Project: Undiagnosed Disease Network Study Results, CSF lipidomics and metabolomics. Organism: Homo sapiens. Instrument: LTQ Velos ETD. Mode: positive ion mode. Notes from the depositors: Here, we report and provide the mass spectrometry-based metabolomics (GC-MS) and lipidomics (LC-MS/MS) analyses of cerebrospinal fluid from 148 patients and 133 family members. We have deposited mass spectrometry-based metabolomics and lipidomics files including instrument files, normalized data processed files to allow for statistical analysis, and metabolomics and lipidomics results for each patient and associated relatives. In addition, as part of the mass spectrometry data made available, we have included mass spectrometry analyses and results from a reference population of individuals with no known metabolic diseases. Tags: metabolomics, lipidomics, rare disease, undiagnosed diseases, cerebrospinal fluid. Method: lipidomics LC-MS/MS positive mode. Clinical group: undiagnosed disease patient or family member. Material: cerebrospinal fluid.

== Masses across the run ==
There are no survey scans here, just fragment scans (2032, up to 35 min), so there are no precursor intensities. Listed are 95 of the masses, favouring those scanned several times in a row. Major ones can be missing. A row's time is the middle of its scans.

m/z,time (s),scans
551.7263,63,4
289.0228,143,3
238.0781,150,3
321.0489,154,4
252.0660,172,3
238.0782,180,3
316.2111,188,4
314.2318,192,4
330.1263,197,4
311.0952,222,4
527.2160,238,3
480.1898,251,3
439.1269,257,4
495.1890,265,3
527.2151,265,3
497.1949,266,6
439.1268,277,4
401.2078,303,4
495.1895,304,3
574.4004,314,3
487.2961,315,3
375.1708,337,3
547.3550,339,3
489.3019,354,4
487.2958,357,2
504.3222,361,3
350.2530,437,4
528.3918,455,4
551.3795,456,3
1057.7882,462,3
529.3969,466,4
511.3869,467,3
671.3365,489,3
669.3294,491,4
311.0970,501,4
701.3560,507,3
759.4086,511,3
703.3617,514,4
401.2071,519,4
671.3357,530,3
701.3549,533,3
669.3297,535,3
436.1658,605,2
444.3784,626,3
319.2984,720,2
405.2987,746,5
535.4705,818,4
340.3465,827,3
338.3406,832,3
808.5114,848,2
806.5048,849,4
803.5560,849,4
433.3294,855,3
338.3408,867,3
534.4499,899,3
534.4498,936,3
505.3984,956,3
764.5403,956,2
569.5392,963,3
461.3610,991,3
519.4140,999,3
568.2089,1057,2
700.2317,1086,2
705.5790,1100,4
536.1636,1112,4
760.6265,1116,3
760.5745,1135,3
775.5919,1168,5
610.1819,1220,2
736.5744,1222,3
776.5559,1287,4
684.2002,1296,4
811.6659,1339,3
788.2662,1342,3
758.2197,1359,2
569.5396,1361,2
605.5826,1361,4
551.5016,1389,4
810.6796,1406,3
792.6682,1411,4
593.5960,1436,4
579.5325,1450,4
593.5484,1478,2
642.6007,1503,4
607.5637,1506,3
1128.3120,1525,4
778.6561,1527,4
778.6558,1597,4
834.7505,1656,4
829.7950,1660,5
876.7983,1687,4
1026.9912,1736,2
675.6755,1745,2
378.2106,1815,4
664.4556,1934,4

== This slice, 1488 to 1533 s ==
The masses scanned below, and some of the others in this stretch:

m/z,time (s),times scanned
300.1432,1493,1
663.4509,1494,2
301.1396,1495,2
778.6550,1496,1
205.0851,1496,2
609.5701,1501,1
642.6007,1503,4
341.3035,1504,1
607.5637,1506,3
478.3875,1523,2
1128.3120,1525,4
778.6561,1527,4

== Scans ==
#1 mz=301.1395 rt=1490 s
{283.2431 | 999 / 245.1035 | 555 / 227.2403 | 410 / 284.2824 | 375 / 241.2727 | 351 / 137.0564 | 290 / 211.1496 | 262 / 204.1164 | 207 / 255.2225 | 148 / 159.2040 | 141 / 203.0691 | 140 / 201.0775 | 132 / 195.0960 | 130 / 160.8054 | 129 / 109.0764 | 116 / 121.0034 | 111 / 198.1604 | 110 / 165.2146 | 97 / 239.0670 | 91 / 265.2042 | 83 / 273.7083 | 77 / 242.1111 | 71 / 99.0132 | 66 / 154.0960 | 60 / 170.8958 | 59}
Composition C16H22NaO4+; not identified further. Another ion of the same compound would help confirm this.

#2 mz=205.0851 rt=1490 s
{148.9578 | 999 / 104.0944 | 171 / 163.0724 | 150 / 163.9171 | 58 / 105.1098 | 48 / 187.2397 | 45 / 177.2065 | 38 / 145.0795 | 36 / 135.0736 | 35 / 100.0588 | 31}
Tentative composition C12H13O3+. A better scan would help confirm this. Much of the strong signal is not assigned to this ion.

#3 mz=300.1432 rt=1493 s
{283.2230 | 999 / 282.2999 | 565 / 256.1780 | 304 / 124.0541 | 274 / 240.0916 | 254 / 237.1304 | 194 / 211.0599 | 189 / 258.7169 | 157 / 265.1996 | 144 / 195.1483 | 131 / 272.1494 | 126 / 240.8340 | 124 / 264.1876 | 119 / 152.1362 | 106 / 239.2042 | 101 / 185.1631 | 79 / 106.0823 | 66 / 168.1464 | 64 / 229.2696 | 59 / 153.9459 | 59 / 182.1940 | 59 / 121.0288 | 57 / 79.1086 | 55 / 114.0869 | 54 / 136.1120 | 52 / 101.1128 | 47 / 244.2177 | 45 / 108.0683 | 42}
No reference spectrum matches. Formula: undetermined. Mass differences fit CO to 272.1494. Small ions: 136.1120 C9H14N+.

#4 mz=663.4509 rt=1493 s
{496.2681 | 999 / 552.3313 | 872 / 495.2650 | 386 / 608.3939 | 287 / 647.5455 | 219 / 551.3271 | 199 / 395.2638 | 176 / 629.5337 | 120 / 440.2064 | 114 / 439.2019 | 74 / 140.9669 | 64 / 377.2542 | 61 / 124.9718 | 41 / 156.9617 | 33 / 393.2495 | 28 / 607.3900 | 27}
Tentatively Tris(2,4-di-tert-butylphenyl)phosphate, CC(C)(C)c1ccc(OP(=O)(Oc2ccc(C(C)(C)C)cc2C(C)(C)C)Oc2ccc(C(C)(C)C)cc2C(C)(C)C)c(C(C)(C)C)c1 (C42H63O4P, [M+H]+).

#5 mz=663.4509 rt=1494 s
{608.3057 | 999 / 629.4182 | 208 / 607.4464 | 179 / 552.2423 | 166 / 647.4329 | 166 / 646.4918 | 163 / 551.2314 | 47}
Composition C42H64O4P+; not identified further. A better scan would help confirm this. Much of the strong signal is not assigned to this ion.

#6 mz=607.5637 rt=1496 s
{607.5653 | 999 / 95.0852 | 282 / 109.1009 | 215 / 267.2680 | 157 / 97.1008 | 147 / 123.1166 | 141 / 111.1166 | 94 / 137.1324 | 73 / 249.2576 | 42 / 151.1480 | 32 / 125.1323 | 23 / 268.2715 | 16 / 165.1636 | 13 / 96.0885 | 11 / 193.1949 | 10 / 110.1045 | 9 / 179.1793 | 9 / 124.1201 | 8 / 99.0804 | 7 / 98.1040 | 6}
Composition C39H75O4+; not identified further.
Assigned peaks:
95.0852 = C7H11+
97.1008 = C7H13+
109.1009 = C8H13+
111.1166 = C8H15+
123.1166 = C9H15+
125.1323 = C9H17+
137.1324 = C10H17+
151.1480 = C11H19+
165.1636 = C12H21+
249.2576 = C18H33+
267.2680 = C18H35O+
607.5653 = C39H75O4+ (precursor)

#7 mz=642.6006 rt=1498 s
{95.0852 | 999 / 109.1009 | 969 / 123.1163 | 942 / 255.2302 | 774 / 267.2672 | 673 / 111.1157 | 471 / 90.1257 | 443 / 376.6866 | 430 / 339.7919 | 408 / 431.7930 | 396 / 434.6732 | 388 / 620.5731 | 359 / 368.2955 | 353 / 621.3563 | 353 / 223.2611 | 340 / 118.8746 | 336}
Tentative composition C39H80NO5+.

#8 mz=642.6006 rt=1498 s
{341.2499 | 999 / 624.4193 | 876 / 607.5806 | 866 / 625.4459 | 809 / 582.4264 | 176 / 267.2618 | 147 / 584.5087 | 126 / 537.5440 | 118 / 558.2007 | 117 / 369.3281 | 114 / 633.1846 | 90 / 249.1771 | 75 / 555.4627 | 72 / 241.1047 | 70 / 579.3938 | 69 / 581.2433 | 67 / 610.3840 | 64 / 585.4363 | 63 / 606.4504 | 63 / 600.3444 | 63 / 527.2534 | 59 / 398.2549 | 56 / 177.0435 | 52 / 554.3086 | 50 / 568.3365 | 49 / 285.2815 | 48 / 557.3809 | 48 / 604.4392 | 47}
Tentative composition C39H80NO5+. A better scan would help confirm this.

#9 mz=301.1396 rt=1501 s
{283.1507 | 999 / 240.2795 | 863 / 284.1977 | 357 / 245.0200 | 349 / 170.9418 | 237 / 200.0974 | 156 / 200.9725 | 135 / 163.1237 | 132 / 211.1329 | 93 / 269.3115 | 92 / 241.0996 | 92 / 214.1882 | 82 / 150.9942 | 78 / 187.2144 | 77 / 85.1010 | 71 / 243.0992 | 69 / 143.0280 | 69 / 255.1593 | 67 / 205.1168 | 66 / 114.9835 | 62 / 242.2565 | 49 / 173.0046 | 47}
Composition C16H22NaO4+; not identified further. Another ion of the same compound would help confirm this.

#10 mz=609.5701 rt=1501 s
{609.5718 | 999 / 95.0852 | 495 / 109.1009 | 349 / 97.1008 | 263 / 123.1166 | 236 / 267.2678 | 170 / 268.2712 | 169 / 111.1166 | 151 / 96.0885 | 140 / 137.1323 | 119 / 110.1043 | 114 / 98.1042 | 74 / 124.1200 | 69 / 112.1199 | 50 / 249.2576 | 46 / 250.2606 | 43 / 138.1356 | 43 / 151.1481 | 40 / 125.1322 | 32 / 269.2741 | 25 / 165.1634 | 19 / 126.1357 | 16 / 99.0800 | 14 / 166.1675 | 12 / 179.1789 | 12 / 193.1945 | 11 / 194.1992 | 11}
Tentative composition C39H75O4+. What was isolated is the M+2 isotope of that ion.

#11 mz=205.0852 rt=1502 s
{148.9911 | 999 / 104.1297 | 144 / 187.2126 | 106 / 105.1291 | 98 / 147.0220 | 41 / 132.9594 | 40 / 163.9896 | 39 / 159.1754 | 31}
Tentative composition C12H13O3+. Much of the strong signal is not assigned to this ion.

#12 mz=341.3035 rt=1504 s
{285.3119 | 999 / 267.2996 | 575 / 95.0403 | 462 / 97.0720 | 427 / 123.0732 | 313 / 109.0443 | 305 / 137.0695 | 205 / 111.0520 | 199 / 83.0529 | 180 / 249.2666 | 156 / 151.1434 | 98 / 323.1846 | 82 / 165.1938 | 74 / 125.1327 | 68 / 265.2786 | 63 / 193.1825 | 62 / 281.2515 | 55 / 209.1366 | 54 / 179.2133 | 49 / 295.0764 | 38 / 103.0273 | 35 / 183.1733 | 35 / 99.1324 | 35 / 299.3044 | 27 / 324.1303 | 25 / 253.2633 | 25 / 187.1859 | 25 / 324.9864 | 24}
Tentative composition C21H41O3+. A better scan would help confirm this. Much of the strong signal is not assigned to this ion.

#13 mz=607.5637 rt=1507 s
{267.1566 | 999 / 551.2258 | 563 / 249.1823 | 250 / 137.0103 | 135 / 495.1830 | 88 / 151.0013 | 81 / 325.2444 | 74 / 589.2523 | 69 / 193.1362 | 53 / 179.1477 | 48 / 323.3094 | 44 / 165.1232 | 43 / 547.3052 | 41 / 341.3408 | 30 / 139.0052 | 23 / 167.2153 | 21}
Composition C39H75O4+; not identified further. A better scan would help confirm this.

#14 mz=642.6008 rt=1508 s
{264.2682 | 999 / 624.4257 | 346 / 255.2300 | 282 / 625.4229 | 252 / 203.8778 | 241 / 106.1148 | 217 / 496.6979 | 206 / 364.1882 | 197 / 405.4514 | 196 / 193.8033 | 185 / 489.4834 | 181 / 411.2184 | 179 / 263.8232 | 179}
Tentative composition C39H80NO5+.

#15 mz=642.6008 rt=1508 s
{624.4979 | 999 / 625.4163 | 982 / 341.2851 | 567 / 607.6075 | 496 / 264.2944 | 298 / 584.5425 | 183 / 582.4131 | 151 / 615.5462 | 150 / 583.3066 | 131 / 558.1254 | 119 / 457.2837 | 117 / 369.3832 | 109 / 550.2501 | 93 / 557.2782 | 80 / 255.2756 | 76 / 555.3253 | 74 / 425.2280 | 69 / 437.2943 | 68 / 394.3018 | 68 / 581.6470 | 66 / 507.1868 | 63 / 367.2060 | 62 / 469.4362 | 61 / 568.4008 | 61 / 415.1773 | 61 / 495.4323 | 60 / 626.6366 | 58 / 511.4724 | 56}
Tentative composition C39H80NO5+.

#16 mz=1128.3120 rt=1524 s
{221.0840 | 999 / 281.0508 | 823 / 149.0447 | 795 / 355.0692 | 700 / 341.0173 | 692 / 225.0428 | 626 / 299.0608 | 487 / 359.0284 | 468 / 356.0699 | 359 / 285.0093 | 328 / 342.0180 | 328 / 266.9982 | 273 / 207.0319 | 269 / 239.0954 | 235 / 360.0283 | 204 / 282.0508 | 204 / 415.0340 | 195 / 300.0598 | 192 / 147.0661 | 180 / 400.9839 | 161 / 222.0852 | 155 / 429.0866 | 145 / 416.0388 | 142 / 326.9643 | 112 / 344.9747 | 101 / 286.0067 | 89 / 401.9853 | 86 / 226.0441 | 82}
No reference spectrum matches. Formula: undetermined. Small ions: 147.0661 C7H7N4+.

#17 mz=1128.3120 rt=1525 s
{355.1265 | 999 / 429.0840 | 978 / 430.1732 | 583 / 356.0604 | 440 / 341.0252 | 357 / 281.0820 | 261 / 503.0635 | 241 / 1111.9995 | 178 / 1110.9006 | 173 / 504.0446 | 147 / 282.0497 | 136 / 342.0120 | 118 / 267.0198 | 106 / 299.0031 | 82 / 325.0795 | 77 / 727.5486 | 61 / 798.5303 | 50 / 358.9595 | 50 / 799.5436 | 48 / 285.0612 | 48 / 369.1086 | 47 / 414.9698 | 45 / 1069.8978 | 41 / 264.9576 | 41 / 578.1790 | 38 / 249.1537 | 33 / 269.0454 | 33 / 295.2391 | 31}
Reads as siloxane background ion. A better scan would help confirm this.

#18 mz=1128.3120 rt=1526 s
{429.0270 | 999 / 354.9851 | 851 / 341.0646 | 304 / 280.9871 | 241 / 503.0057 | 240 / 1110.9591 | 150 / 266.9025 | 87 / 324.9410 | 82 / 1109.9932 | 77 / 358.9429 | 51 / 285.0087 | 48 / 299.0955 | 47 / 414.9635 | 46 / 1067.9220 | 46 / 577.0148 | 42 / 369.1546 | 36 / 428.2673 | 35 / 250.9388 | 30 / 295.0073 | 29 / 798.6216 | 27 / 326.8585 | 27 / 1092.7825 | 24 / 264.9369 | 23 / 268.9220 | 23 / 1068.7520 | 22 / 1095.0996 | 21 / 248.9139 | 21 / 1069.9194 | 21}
Reads as siloxane background ion. A better scan would help confirm this.

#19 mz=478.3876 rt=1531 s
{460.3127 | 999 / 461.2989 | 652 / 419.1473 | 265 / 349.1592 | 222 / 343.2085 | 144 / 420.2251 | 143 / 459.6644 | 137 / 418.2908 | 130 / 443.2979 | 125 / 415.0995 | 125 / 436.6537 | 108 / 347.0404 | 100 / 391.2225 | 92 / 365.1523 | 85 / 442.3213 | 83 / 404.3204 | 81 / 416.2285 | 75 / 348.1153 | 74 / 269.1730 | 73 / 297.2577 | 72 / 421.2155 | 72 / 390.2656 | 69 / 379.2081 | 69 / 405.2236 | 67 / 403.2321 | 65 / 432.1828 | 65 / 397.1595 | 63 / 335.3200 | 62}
Tentative composition C29H52NO4+. Much of the strong signal is not assigned to this ion.

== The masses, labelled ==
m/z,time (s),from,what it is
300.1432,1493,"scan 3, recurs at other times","unknown (perhaps background, or a peak's tail)"
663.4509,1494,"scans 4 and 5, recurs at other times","tentatively Tris(2,4-di-tert-butylphenyl)phosphate, C42H63O4P [M+H]+, usually a lab contaminant (perhaps background, or a peak's tail)"
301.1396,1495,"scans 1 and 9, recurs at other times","probably C16H22NaO4+ (perhaps background, or a peak's tail)"
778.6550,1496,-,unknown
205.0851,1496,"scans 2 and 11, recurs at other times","tentatively C12H13O3+ (the spectrum may be mixed) (perhaps background, or a peak's tail)"
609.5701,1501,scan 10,perhaps an isotope peak of C39H75O4+
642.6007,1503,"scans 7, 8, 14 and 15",tentatively C39H80NO5+
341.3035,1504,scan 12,tentatively C21H41O3+ (the spectrum may be mixed)
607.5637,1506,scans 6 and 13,C39H75O4+
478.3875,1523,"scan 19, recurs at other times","tentatively C29H52NO4+ (the spectrum may be mixed) (perhaps background, or a peak's tail)"
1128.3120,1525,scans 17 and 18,probably a siloxane background ion
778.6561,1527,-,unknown